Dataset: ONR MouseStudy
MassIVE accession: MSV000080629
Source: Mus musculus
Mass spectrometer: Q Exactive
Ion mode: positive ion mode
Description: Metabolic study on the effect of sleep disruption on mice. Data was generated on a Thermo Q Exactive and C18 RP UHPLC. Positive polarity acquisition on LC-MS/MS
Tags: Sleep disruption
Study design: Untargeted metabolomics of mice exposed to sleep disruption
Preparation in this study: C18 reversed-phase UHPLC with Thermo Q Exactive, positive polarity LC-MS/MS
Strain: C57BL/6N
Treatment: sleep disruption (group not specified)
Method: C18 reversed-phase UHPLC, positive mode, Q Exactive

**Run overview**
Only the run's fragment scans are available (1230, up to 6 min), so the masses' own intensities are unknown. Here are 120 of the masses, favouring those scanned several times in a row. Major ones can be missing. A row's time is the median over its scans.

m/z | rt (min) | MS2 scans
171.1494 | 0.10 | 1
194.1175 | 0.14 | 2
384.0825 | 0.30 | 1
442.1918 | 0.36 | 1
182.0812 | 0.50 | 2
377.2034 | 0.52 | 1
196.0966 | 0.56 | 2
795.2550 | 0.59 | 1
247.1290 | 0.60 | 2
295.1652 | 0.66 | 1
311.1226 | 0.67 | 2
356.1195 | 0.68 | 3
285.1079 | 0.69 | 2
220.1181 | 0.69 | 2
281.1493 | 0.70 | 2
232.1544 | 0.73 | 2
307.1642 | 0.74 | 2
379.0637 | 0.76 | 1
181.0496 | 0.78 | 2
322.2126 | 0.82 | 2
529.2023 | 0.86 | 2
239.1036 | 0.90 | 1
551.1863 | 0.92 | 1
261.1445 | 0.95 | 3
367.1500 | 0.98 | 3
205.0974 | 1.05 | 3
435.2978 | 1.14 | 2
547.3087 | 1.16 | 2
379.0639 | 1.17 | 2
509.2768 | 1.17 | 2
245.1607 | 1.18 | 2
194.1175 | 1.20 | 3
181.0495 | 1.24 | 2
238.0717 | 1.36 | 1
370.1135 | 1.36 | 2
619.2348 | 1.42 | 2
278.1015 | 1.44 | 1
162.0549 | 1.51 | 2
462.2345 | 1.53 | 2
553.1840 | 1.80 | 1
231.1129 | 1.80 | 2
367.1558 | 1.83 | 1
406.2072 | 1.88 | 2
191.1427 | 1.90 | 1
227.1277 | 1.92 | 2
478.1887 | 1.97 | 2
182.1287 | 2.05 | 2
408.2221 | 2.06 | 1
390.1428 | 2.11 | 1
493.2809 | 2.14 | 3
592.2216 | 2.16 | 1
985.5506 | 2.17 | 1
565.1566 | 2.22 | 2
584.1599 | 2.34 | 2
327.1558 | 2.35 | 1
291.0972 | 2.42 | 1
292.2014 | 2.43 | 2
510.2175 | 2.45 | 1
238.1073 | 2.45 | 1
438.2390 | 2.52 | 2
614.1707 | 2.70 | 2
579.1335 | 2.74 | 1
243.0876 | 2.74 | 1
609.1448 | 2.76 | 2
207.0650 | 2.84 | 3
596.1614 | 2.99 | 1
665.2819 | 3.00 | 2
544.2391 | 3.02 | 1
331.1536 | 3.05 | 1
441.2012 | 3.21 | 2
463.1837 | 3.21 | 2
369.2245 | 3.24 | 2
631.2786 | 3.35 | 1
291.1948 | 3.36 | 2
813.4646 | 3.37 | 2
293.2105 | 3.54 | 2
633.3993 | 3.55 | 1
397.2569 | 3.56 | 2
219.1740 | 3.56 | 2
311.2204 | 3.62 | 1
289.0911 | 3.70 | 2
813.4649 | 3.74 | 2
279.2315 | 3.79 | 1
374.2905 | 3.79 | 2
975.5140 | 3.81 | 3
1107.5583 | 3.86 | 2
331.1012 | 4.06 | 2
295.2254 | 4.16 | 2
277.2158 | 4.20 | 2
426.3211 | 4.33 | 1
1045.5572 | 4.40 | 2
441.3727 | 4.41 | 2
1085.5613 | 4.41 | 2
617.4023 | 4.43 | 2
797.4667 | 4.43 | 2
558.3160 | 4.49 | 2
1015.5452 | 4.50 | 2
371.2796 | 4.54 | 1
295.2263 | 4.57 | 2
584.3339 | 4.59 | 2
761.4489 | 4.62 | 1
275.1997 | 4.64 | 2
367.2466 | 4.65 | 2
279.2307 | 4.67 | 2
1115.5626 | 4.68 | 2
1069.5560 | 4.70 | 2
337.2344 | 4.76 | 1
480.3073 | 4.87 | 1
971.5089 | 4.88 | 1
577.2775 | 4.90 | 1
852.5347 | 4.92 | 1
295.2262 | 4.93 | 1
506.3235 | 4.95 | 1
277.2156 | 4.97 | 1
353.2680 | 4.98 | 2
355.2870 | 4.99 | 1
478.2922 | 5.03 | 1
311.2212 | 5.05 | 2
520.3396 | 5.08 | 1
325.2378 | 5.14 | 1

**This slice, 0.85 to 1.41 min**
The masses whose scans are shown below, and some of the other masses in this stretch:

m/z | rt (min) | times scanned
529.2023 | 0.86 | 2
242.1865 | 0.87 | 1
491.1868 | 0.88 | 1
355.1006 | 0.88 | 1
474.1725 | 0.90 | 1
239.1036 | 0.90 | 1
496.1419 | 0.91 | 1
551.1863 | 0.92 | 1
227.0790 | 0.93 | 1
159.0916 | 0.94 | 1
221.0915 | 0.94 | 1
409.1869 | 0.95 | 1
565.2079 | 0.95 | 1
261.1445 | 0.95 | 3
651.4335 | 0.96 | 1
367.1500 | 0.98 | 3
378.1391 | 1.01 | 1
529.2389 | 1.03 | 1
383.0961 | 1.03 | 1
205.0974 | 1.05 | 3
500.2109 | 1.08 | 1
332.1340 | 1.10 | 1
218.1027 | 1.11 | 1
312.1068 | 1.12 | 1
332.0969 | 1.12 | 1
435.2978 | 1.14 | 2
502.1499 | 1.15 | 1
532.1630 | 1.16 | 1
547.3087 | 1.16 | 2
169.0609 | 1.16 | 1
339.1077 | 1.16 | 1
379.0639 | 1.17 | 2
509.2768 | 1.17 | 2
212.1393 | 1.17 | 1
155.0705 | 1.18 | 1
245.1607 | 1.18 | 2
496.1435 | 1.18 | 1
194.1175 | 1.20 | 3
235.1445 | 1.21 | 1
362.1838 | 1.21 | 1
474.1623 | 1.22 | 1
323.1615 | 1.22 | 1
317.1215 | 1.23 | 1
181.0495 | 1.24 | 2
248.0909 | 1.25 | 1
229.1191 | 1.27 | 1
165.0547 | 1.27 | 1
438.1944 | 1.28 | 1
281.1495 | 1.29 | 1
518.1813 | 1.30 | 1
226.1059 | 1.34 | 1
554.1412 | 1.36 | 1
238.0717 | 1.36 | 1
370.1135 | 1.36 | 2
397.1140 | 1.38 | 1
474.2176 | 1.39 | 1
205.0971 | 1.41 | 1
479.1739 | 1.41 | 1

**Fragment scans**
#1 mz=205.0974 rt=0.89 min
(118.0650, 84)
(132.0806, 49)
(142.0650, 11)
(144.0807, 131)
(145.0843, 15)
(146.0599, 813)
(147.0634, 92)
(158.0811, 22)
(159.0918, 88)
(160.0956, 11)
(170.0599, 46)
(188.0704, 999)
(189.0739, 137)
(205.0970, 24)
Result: [M+H]+, C11H12N2O2, NC(Cc1c[nH]c2ccccc12)C(=O)O, Tryptophan [level 2] Alternative with the same formula: O=C(O)CNCc1c[nH]c2ccccc12. Compound class: Indoles and derivatives.
Annotated peaks:
m/z 118.0650 C8H8N+
m/z 132.0806 C9H10N+
m/z 142.0650 C10H8N+
m/z 144.0807 C10H10N+
m/z 146.0599 C9H8NO+
m/z 159.0918 C10H11N2+
m/z 170.0599 C11H8NO+
m/z 188.0704 C11H10NO2+
m/z 205.0970 C11H13N2O2+ (precursor)

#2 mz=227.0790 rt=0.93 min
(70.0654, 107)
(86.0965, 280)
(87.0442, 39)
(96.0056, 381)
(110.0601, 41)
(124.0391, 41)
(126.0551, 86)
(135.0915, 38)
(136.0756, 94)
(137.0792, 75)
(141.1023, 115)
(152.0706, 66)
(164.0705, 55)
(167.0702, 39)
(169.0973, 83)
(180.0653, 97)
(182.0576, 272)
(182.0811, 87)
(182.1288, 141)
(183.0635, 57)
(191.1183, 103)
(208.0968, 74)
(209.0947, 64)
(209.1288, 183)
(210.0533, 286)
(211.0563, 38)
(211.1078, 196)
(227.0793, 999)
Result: Tentatively Tryptophan, NC(Cc1c[nH]c2ccccc12)C(=O)O (C11H12N2O2, [M+Na]+).
Annotated peaks:
m/z 70.0654 C4H8N+
m/z 87.0442 C4H7O2+
m/z 96.0056 C2H3NNaO2+
m/z 110.0601 C6H8NO+
m/z 124.0391 C6H6NO2+
m/z 126.0551 C6H8NO2+
m/z 135.0915 C8H11N2+
m/z 136.0756 C8H10NO+
m/z 152.0706 C8H10NO2+
m/z 164.0705 C9H10NO2+
m/z 167.0702 C10H10NNa+•
m/z 180.0653 C10H9N2Na+•
m/z 182.0576 C10H9NNaO+
m/z 182.0811 C10H11N2Na+•
m/z 210.0533 C11H9NNaO2+
m/z 227.0793 C11H12N2NaO2+ (precursor)
Ranked candidates for C11H12N2O2 [M+Na]+:
0.58 Tryptophan, NC(Cc1c[nH]c2ccccc12)C(=O)O
0.04 Isotryptophan, NC(Cc1cc2ccccc2[nH]1)C(=O)O
0.38 something else

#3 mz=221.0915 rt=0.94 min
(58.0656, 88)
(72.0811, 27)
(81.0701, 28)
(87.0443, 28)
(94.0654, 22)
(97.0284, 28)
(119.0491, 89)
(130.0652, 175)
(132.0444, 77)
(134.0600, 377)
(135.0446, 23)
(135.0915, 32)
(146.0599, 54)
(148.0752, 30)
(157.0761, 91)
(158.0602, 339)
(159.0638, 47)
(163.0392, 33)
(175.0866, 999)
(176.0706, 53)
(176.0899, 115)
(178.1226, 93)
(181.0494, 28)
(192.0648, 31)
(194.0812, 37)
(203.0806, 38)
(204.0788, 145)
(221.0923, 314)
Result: Composition C11H13N2O3+; not identified further.
Annotated peaks:
m/z 58.0656 C3H8N+
m/z 119.0491 C8H7O+
m/z 130.0652 C9H8N+
m/z 132.0444 C8H6NO+
m/z 134.0600 C8H8NO+
m/z 146.0599 C9H8NO+
m/z 157.0761 C10H9N2+
m/z 158.0602 C10H8NO+
m/z 175.0866 C10H11N2O+
m/z 176.0706 C10H10NO2+
m/z 221.0923 C11H13N2O3+ (precursor)

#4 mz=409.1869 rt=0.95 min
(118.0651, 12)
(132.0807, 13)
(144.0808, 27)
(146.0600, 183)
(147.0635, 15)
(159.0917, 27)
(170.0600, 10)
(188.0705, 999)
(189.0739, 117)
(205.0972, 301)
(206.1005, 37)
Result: Appears at about the same time as scan 2, and together they fit one molecule, C11H12N2O2, as [M+Na]+ there and [2M+H]+ here. So this ion is probably C22H25N4O4+.
Annotated peaks:
m/z 146.0600 C9H8NO+
m/z 188.0705 C11H10NO2+
m/z 205.0972 C11H13N2O2+

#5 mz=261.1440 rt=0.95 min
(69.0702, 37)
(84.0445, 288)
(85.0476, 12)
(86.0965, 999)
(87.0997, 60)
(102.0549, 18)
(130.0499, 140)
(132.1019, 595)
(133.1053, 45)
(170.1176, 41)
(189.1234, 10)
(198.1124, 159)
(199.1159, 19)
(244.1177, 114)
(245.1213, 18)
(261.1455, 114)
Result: C11H20N2O5, seen as [M+H]+. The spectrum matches gamma-Glutamylleucine, CC(C)CC(NC(=O)CCC(N)C(=O)O)C(=O)O (MSI level 2). Stereochemistry is not determined.
Annotated peaks:
m/z 84.0445 C4H6NO+
m/z 86.0965 C5H12N+
m/z 102.0549 C4H8NO2+
m/z 130.0499 C5H8NO3+
m/z 132.1019 C6H14NO2+
m/z 170.1176 C9H16NO2+
m/z 198.1124 C10H16NO3+
m/z 244.1177 C11H18NO5+
m/z 261.1455 C11H21N2O5+ (precursor)

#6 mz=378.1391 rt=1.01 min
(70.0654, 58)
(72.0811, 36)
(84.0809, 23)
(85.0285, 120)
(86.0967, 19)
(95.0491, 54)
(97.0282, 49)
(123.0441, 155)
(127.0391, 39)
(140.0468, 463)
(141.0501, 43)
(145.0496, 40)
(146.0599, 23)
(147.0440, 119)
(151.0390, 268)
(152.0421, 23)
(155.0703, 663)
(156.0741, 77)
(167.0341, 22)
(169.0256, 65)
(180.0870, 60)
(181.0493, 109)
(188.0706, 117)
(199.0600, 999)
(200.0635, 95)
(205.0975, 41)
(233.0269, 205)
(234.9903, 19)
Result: Likely Glucosyringic acid, COc1cc(C(=O)O)cc(OC)c1OC1OC(CO)C(O)C(O)C1O or a close isomer (C15H20O10, [M+NH4]+). Likely class: Tannins.
Annotated peaks:
m/z 85.0285 C4H5O2+
m/z 95.0491 C6H7O+
m/z 97.0282 C5H5O2+
m/z 123.0441 C7H7O2+
m/z 140.0468 C7H8O3+•
m/z 147.0440 C9H7O2+
m/z 151.0390 C8H7O3+
m/z 155.0703 C8H11O3+
m/z 180.0870 C6H14NO5+
m/z 181.0493 C9H9O4+
m/z 188.0706 C11H10NO2+
m/z 199.0600 C9H11O5+
Ranked candidates for C15H20O10 [M+NH4]+:
0.06 Glucosyringic acid, COc1cc(C(=O)O)cc(OC)c1OC1OC(CO)C(O)C(O)C1O
0.06 Benzoic acid + 1O, 2MeO, O-Hex, COc1cc(C(=O)OC2OC(CO)C(O)C(O)C2O)cc(OC)c1O
0.88 something else

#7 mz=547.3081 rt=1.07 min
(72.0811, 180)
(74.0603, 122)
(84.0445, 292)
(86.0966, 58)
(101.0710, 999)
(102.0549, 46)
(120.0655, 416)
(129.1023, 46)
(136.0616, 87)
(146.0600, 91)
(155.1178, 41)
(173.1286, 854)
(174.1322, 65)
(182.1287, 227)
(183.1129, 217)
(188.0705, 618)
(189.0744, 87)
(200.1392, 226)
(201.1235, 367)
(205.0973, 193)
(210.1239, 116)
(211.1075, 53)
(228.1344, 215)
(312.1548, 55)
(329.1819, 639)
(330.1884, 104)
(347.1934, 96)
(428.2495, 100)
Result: Ion C23H43N6O9+, likely [M+H]+ of C23H42N6O9; structure open. Likely class: Carboxylic acids and derivatives.
Annotated peaks:
m/z 72.0811 C4H10N+
m/z 74.0603 C3H8NO+
m/z 84.0445 C4H6NO+
m/z 86.0966 C5H12N+
m/z 101.0710 C4H9N2O+
m/z 102.0549 C4H8NO2+
m/z 120.0655 C4H10NO3+
m/z 129.1023 C6H13N2O+
m/z 136.0616 C5H6N5+
m/z 146.0600 C9H8NO+
m/z 155.1178 C8H15N2O+
m/z 173.1286 C8H17N2O2+
m/z 182.1287 C9H16N3O+
m/z 183.1129 C9H15N2O2+
m/z 188.0705 C11H10NO2+
m/z 200.1392 C9H18N3O2+
m/z 201.1235 C9H17N2O3+
m/z 205.0973 C11H13N2O2+
m/z 210.1239 C10H16N3O2+
m/z 211.1075 C10H15N2O3+
m/z 228.1344 C10H18N3O3+
m/z 312.1548 C14H22N3O5+
m/z 330.1884 C11H28N3O8+
m/z 347.1934 C14H27N4O6+
m/z 428.2495 C19H34N5O6+
Ranked candidates for C23H42N6O9 [M+H]+:
0.18 CC(C)C(NC(=O)C(CCC(N)=O)NC(=O)C(NC(=O)C(N)C(C)O)C(C)C)C(=O)NC(C(=O)O)C(C)O (in silico)
0.82 something else

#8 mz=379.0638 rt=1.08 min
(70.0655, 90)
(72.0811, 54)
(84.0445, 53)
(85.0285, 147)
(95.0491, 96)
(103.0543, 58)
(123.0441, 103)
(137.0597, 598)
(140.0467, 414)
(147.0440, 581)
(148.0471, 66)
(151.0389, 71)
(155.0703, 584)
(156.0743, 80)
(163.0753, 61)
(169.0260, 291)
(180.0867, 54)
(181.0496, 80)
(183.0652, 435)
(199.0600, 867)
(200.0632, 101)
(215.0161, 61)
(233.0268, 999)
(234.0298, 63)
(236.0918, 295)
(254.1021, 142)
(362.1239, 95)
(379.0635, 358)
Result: [M+Na]+ of C15H16O10, probably Coumaroyl + C6H9O8, O=C(C=Cc1ccc(O)cc1)OC(C(=O)O)C(O)C(O)C(O)C(=O)O.
Annotated peaks:
m/z 85.0285 C4H5O2+
m/z 95.0491 C6H7O+ (piece *c1ccc(O)cc1)
m/z 103.0543 C8H7+
m/z 123.0441 C7H7O2+
m/z 137.0597 C8H9O2+
m/z 140.0467 C7H8O3+•
m/z 147.0440 C9H7O2+ coumaroyl acylium
m/z 151.0389 C8H7O3+
m/z 155.0703 C8H11O3+
m/z 163.0753 C10H11O2+
m/z 169.0260 C9H6NaO2+
m/z 181.0496 C9H9O4+
m/z 183.0652 C9H11O4+
m/z 199.0600 C9H11O5+
m/z 215.0161 C6H8NaO7+
m/z 233.0268 C6H10NaO8+
m/z 379.0635 C15H16NaO10+ (precursor)
Ranked candidates for C15H16O10 [M+Na]+:
0.76 Coumaroyl + C6H9O8, O=C(C=Cc1ccc(O)cc1)OC(C(=O)O)C(O)C(O)C(O)C(=O)O
0.24 something else

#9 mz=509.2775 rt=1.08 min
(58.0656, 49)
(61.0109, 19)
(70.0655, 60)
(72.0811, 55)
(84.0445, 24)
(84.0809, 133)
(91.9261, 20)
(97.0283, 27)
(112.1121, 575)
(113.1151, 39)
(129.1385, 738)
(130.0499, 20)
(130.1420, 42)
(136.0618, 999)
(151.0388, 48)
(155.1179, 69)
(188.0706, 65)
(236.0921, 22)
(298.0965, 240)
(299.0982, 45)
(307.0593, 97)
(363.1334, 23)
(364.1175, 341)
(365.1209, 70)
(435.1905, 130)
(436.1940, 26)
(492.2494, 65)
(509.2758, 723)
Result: Best ion formula, uncertain: C28H37N4O5+. This scan alone may not settle the call.
Annotated peaks:
m/z 58.0656 C3H8N+
m/z 70.0655 C4H8N+
m/z 72.0811 C4H10N+
m/z 84.0809 C5H10N+
m/z 112.1121 C7H14N+
m/z 129.1385 C7H17N2+
m/z 151.0388 C8H7O3+
m/z 155.1179 C8H15N2O+
m/z 188.0706 C11H10NO2+
m/z 298.0965 C16H14N2O4+•
m/z 307.0593 C18H11O5+
m/z 364.1175 C21H18NO5+
m/z 435.1905 C25H27N2O5+
m/z 492.2494 C28H34N3O5+
m/z 509.2758 C28H37N4O5+ (precursor)

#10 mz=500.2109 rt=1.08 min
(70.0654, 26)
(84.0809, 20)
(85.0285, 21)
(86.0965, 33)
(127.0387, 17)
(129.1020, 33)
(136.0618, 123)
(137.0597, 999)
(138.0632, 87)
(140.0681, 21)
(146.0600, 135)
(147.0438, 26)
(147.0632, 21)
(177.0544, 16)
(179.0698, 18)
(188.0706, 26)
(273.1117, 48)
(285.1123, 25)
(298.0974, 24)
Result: Ion C23H34NO11+, likely [M+NH4]+ of C23H30O11; structure open.
Annotated peaks:
m/z 137.0597 C8H9O2+
m/z 273.1117 C16H17O4+
Ranked candidates for C23H30O11 [M+NH4]+:
0.12 Hovetrichoside A, COc1cc(C(CO)C(OC2OC(CO)C(O)C(O)C2O)c2ccc(O)c(OC)c2)ccc1O
0.11 COc1cc(C(CO)C(O)c2ccc(OC3OC(CO)C(O)C(O)C3O)c(OC)c2)ccc1O
0.77 something else

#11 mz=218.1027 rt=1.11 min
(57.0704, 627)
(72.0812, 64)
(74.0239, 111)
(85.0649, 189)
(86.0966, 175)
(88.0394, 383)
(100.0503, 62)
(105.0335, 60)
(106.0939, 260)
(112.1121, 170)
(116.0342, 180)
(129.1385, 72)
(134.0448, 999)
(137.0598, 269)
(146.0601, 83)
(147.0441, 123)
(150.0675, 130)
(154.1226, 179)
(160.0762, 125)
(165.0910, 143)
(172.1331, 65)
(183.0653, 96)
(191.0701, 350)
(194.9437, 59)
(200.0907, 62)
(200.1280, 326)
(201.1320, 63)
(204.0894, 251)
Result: Ion C9H16NO5+, likely [M+H]+ of C9H15NO5; structure open.
Annotated peaks:
m/z 57.0704 C4H9+
m/z 72.0812 C4H10N+
m/z 74.0239 C2H4NO2+
m/z 85.0649 C5H9O+
m/z 86.0966 C5H12N+
m/z 88.0394 C3H6NO2+
m/z 105.0335 C7H5O+
m/z 112.1121 C7H14N+
m/z 116.0342 C4H6NO3+
m/z 134.0448 C4H8NO4+
m/z 137.0598 C8H9O2+
m/z 146.0601 C9H8NO+
m/z 147.0441 C9H7O2+
m/z 183.0653 C9H11O4+
m/z 200.0907 C9H14NO4+
Ranked candidates for C9H15NO5 [M+H]+:
0.16 2-(pentanoylamino)butanedioic acid, CCCCC(=O)NC(CC(=O)O)C(=O)O (in silico)
0.09 2-(3-methylbutanoylamino)butanedioic acid, CC(C)CC(=O)NC(CC(=O)O)C(=O)O
0.75 something else

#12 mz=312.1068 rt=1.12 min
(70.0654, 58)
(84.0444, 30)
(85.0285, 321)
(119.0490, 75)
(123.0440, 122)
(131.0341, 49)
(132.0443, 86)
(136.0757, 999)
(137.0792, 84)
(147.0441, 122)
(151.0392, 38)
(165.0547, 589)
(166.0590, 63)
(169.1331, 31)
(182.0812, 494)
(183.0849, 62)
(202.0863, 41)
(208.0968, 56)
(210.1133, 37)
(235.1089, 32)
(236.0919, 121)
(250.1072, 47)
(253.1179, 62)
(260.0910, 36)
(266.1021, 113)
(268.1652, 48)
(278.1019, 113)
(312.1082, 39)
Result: Level 3: related to the [M+H]+ ion of Glutamyltyrosine, NC(CCC(O)=NC(Cc1ccc(O)cc1)C(=O)O)C(=O)O, with +O -HN (+0.9840 Da). 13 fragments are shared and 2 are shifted. Formula C14H17NO7, [M+H]+. The formula is firmer than the structure.
Annotated peaks:
m/z 84.0444 C4H6NO+
m/z 85.0285 C4H5O2+
m/z 119.0490 C8H7O+
m/z 123.0440 C7H7O2+
m/z 131.0341 C5H7O4+
m/z 136.0757 C8H10NO+
m/z 147.0441 C9H7O2+
m/z 165.0547 C9H9O3+
m/z 182.0812 C9H12NO3+
m/z 202.0863 C12H12NO2+
m/z 312.1082 C14H18NO7+ (precursor)

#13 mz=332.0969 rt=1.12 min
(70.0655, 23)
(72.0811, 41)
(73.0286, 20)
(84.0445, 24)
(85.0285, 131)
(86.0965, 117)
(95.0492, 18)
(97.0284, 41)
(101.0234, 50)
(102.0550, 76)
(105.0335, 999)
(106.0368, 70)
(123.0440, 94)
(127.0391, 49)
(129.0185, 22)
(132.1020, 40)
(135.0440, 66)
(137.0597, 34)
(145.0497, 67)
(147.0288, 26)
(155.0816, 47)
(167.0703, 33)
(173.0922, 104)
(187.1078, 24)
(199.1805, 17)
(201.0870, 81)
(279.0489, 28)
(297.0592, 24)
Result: Ion C13H18NO9+, likely [M+NH4]+ of C13H14O9; structure open.
Annotated peaks:
m/z 85.0285 C4H5O2+
m/z 97.0284 C5H5O2+
m/z 101.0234 C4H5O3+
m/z 105.0335 C7H5O+
m/z 123.0440 C7H7O2+
m/z 127.0391 C6H7O3+
m/z 135.0440 C8H7O2+
m/z 145.0497 C6H9O4+
Ranked candidates for C13H14O9 [M+NH4]+:
0.40 2-benzoyloxy-3,4,5-trihydroxyhexanedioic acid, O=C(OC(C(=O)O)C(O)C(O)C(O)C(=O)O)c1ccccc1
0.60 something else

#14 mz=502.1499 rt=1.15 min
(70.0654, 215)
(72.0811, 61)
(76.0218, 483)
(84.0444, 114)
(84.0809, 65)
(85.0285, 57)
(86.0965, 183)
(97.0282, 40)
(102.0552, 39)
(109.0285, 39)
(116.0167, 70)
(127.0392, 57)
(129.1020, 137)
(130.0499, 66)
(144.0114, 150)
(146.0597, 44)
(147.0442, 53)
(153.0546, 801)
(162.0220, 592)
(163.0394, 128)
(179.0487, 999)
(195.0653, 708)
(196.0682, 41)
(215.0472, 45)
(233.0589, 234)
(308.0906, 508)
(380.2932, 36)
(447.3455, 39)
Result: Ion C20H28N3O10S+, likely [M+H]+ of C20H27N3O10S; structure open. Likely class: Carboxylic acids and derivatives.
Annotated peaks:
m/z 70.0654 C4H8N+
m/z 72.0811 C4H10N+
m/z 76.0218 C2H6NS+
m/z 84.0444 C4H6NO+
m/z 84.0809 C5H10N+
m/z 85.0285 C4H5O2+
m/z 86.0965 C5H12N+
m/z 97.0282 C5H5O2+
m/z 116.0167 C4H6NOS+
m/z 127.0392 C6H7O3+
m/z 129.1020 C6H13N2O+
m/z 130.0499 C5H8NO3+
m/z 144.0114 C5H6NO2S+
m/z 146.0597 C9H8NO+
m/z 147.0442 C9H7O2+
m/z 153.0546 C8H9O3+
m/z 162.0220 C5H8NO3S+
m/z 163.0394 C9H7O3+
m/z 195.0653 C10H11O4+
m/z 215.0472 C8H11N2O3S+

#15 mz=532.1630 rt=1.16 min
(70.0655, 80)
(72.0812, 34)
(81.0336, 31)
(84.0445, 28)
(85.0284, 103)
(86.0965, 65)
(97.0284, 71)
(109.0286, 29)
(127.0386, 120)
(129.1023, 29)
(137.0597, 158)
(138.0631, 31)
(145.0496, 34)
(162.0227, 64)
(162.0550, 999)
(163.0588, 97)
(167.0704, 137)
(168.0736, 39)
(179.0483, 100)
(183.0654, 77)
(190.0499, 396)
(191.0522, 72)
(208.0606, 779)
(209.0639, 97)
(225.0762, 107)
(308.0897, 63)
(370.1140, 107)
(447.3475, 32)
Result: Ion C22H30NO14+, likely [M+H]+ of C22H29NO14; structure open.
Annotated peaks:
m/z 70.0655 C4H8N+
m/z 85.0284 C4H5O2+
m/z 86.0965 C5H12N+
m/z 97.0284 C5H5O2+
m/z 127.0386 C6H7O3+
m/z 137.0597 C8H9O2+
m/z 162.0550 C9H8NO2+
m/z 167.0704 C9H11O3+
m/z 179.0483 C13H7O+
m/z 183.0654 C9H11O4+
m/z 190.0499 C10H8NO3+
m/z 208.0606 C10H10NO4+
m/z 225.0762 C11H13O5+
m/z 370.1140 C16H20NO9+

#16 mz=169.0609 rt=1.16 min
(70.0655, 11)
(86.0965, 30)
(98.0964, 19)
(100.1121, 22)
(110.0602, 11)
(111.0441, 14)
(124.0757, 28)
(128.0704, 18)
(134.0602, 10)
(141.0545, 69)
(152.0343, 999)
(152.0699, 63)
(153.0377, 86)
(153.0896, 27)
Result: Ion C7H9N2O3+, likely [M+H]+ of C7H8N2O3; structure open.
Annotated peaks:
m/z 152.0343 C7H6NO3+

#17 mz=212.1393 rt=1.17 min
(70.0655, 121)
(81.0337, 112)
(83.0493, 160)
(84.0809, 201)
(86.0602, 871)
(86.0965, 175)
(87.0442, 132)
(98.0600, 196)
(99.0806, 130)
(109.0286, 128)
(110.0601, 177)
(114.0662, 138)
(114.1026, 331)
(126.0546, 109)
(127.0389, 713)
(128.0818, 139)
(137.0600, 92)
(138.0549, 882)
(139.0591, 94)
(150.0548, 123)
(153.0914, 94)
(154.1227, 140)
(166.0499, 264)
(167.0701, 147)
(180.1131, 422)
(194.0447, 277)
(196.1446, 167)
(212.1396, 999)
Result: Best ion formula, uncertain: C10H18N3O2+.
Annotated peaks:
m/z 70.0655 C4H8N+
m/z 81.0337 C5H5O+
m/z 83.0493 C5H7O+
m/z 84.0809 C5H10N+
m/z 86.0602 C4H8NO+
m/z 86.0965 C5H12N+
m/z 87.0442 C4H7O2+
m/z 98.0600 C5H8NO+
m/z 99.0806 C6H11O+
m/z 109.0286 C6H5O2+
m/z 110.0601 C6H8NO+
m/z 114.0662 C4H8N3O+
m/z 114.1026 C5H12N3+
m/z 126.0546 C6H8NO2+
m/z 128.0818 C5H10N3O+
m/z 137.0600 C8H9O2+
m/z 138.0549 C7H8NO2+
m/z 153.0914 C9H13O2+
m/z 154.1227 C9H16NO+
m/z 180.1131 C9H14N3O+
m/z 212.1396 C10H18N3O2+ (precursor)

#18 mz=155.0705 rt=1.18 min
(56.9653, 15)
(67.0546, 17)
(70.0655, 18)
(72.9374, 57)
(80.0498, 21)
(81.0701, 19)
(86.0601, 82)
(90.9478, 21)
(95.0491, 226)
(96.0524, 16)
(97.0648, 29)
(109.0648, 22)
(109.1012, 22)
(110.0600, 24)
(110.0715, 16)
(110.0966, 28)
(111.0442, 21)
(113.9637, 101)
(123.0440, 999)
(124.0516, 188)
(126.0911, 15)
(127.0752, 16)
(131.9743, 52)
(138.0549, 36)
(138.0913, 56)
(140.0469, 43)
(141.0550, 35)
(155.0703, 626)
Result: Composition C8H11O3+; not identified further. Likely class: Phenols.
Annotated peaks:
m/z 95.0491 C6H7O+
m/z 123.0440 C7H7O2+
m/z 124.0516 C7H8O2+•
m/z 155.0703 C8H11O3+ (precursor)

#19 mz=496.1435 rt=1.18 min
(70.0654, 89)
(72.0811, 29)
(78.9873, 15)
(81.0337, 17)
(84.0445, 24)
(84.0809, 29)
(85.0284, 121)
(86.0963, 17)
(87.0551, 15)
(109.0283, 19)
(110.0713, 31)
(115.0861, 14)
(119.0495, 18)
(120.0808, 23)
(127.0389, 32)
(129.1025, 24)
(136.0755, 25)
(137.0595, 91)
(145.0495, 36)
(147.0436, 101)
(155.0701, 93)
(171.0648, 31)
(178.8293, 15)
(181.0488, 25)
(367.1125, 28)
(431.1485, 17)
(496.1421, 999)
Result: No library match. No confident formula. By mass alone: 129.1025 C6H13N2O+, 120.0808 C8H10N+, 115.0861 C5H11N2O+, 87.0551 C3H7N2O+, 86.0963 C5H12N+, 85.0284 C4H5O2+, 84.0809 C5H10N+, 84.0445 C4H6NO+, 81.0337 C5H5O+, 72.0811 C4H10N+, 70.0654 C4H8N+. Often a marker: 120.0808 (phenylalanine immonium), 84.0809 (lysine or pipecolate immonium), 84.0445 (glutamate or glutamine fragment); isomers are possible.

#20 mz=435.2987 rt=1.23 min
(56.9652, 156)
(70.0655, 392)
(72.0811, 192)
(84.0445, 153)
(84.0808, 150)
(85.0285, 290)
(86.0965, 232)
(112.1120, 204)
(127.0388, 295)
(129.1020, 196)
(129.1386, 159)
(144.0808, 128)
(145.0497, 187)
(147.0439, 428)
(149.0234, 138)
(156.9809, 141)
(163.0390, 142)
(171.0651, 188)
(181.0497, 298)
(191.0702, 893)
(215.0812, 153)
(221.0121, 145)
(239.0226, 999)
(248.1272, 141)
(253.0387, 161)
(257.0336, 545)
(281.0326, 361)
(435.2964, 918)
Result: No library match. No confident formula. By mass alone: 144.0808 C10H10N+, 129.1386 C7H17N2+, 112.1120 C7H14N+, 86.0965 C5H12N+, 85.0285 C4H5O2+, 84.0808 C5H10N+, 84.0445 C4H6NO+, 72.0811 C4H10N+, 70.0655 C4H8N+. Often a marker: 86.0965 (leucine or isoleucine immonium), 84.0808 (lysine or pipecolate immonium), 84.0445 (glutamate or glutamine fragment); isomers are possible.

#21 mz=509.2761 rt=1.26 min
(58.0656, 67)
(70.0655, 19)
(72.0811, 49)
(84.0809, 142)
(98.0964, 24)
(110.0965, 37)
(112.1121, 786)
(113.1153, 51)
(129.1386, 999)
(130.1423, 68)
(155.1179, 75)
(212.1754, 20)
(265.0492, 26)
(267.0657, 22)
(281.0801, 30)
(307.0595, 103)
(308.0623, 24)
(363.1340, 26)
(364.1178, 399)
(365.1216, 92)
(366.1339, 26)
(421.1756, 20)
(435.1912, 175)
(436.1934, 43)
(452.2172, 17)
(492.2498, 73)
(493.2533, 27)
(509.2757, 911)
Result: Ion C28H37N4O5+, likely [M+H]+ of C28H36N4O5; structure open.
Annotated peaks:
m/z 58.0656 C3H8N+
m/z 72.0811 C4H10N+
m/z 84.0809 C5H10N+
m/z 112.1121 C7H14N+
m/z 129.1386 C7H17N2+
m/z 155.1179 C8H15N2O+
m/z 307.0595 C18H11O5+
m/z 364.1178 C21H18NO5+
m/z 435.1912 C25H27N2O5+
m/z 492.2498 C28H34N3O5+
m/z 509.2757 C28H37N4O5+ (precursor)

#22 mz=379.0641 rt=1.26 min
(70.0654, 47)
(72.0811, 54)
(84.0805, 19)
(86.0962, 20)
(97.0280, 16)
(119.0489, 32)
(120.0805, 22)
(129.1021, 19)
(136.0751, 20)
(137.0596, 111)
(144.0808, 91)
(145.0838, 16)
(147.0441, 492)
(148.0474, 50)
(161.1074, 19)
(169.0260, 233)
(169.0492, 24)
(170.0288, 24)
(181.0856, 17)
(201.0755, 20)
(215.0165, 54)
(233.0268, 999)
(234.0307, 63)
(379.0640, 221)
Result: Tentatively Coumaroyl + C6H9O8, O=C(C=Cc1ccc(O)cc1)OC(C(=O)O)C(O)C(O)C(O)C(=O)O (C15H16O10, [M+Na]+).
Annotated peaks:
m/z 137.0596 C8H9O2+
m/z 147.0441 C9H7O2+
m/z 169.0260 C9H6NaO2+
m/z 215.0165 C6H8NaO7+
m/z 233.0268 C6H10NaO8+
m/z 379.0640 C15H16NaO10+ (precursor)
Ranked candidates for C15H16O10 [M+Na]+:
0.64 Coumaroyl + C6H9O8, O=C(C=Cc1ccc(O)cc1)OC(C(=O)O)C(O)C(O)C(O)C(=O)O
0.36 something else

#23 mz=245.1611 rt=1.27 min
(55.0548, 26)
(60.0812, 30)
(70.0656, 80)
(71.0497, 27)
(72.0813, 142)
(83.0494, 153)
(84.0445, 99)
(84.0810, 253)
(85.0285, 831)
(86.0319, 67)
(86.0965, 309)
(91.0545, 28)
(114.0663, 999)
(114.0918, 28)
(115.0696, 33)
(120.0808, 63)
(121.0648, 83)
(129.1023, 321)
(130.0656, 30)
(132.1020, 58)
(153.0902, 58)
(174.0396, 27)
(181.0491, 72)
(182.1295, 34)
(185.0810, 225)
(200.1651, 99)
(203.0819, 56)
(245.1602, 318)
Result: Ion C10H21N4O3+, likely [M+H]+ of C10H20N4O3; structure open. Likely class: Carboxylic acids and derivatives. This scan alone may not settle the call.
Annotated peaks:
m/z 70.0656 C4H8N+
m/z 72.0813 C4H10N+
m/z 83.0494 C5H7O+
m/z 84.0445 C4H6NO+
m/z 84.0810 C5H10N+
m/z 85.0285 C4H5O2+
m/z 86.0965 C5H12N+
m/z 114.0663 C4H8N3O+
m/z 120.0808 C8H10N+
m/z 121.0648 C8H9O+
m/z 129.1023 C6H13N2O+
m/z 132.1020 C6H14NO2+
m/z 245.1602 C10H21N4O3+ (precursor)
Ranked candidates for C10H20N4O3 [M+H]+:
0.09 CCC(C)C(NC(=O)CN(C)C(=N)N)C(=O)O
0.08 CC(C)CC(NC(=O)CN(C)C(=N)N)C(=O)O
0.83 something else

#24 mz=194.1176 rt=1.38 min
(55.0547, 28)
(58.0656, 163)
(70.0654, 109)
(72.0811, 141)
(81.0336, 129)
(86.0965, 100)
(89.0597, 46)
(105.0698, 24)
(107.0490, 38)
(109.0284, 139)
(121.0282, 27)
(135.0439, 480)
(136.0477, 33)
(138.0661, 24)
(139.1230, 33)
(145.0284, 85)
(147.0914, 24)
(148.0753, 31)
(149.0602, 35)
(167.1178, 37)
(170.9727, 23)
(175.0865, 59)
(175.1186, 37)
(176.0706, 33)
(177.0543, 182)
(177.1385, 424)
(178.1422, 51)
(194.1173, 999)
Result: Ion C11H16NO2+, likely [M+H]+ of C11H15NO2; structure open.
Annotated peaks:
m/z 55.0547 C4H7+
m/z 58.0656 C3H8N+
m/z 70.0654 C4H8N+
m/z 72.0811 C4H10N+
m/z 81.0336 C5H5O+
m/z 86.0965 C5H12N+
m/z 105.0698 C8H9+
m/z 107.0490 C7H7O+
m/z 109.0284 C6H5O2+
m/z 121.0282 C7H5O2+
m/z 135.0439 C8H7O2+
m/z 148.0753 C9H10NO+
m/z 149.0602 C9H9O2+
m/z 194.1173 C11H16NO2+ (precursor)

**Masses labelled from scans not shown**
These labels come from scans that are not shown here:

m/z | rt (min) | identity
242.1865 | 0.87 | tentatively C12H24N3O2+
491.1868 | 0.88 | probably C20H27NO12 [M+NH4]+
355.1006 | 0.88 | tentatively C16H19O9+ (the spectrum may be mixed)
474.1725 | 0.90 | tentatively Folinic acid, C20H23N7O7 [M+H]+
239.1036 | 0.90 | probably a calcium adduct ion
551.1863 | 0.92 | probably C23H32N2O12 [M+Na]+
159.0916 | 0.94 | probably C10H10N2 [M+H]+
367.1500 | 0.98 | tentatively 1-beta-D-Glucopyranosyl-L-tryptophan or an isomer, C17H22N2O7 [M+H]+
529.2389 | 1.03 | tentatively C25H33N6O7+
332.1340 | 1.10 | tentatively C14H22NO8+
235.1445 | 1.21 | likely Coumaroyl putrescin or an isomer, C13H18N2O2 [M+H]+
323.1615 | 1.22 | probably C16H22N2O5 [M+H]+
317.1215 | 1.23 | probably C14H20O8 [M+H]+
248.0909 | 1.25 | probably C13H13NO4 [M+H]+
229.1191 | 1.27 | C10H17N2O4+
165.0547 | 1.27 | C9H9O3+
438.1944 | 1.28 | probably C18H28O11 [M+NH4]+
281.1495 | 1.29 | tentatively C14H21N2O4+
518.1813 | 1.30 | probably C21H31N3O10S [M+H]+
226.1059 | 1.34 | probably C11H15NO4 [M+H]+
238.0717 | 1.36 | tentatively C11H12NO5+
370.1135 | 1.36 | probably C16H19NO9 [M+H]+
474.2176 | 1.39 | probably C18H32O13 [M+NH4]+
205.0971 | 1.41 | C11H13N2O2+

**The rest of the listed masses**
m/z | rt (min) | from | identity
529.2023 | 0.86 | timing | probably [M+H]+ of the molecule that gives 551.1863 (C23H32N2O12)
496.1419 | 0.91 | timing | probably [M+Na]+ of the molecule that gives 491.1868 (C20H27NO12)
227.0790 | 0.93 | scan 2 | tentatively Tryptophan, C11H12N2O2 [M+Na]+
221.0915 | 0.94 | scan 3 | C11H13N2O3+
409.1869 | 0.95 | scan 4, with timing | probably [2M+H]+ of the molecule that gives 227.0790 (tentatively Tryptophan)
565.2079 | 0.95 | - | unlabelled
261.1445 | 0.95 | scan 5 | putatively gamma-Glutamylleucine or an isomer, C11H20N2O5 [M+H]+
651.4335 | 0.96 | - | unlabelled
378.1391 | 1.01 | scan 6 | likely Glucosyringic acid or an isomer, C15H20O10 [M+NH4]+
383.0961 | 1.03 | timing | probably [M+Na]+ of the molecule that gives 378.1391 (likely Glucosyringic acid or an isomer)
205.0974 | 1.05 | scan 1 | putatively Tryptophan or an isomer, C11H12N2O2 [M+H]+
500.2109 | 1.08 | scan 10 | probably C23H30O11 [M+NH4]+
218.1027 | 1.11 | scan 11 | probably C9H15NO5 [M+H]+
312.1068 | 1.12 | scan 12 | probably C14H17NO7 [M+H]+
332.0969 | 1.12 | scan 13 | probably C13H14O9 [M+NH4]+
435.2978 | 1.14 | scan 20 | unlabelled
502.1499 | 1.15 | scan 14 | probably C20H27N3O10S [M+H]+
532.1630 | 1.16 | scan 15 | probably C22H29NO14 [M+H]+
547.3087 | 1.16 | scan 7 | probably C23H42N6O9 [M+H]+
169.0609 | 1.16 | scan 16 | probably C7H8N2O3 [M+H]+
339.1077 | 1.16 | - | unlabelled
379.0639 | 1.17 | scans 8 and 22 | likely Coumaroyl + C6H9O8, C15H16O10 [M+Na]+
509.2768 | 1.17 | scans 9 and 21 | probably C28H36N4O5 [M+H]+
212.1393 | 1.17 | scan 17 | tentatively C10H18N3O2+
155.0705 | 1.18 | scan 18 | C8H11O3+
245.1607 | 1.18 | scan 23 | probably C10H20N4O3 [M+H]+
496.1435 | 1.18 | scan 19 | unlabelled
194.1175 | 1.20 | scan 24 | probably C11H15NO2 [M+H]+
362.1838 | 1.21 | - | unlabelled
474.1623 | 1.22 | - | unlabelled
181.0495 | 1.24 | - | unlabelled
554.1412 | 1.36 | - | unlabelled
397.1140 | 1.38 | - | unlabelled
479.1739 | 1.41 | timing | probably [M+Na]+ of the molecule that gives 474.2176 (C18H32O13)

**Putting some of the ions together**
- At 0.88 min, 2 masses probably come from one molecule, C20H27NO12: 491.1868 [M+NH4]+ and 496.1419 [M+Na]+.
- At 0.92 min, 2 masses probably come from one molecule, C23H32N2O12: 551.1863 [M+Na]+ and 529.2023 [M+H]+.
- At 0.93 min, 2 masses probably come from one molecule, tentatively Tryptophan (C11H12N2O2): 227.0790 [M+Na]+ and 409.1869 [2M+H]+.
- At 1.01 min, 2 masses probably come from one molecule, likely Glucosyringic acid or an isomer (C15H20O10): 378.1391 [M+NH4]+ and 383.0961 [M+Na]+.
- At 1.39 min, 2 masses probably come from one molecule, C18H32O13: 474.2176 [M+NH4]+ and 479.1739 [M+Na]+.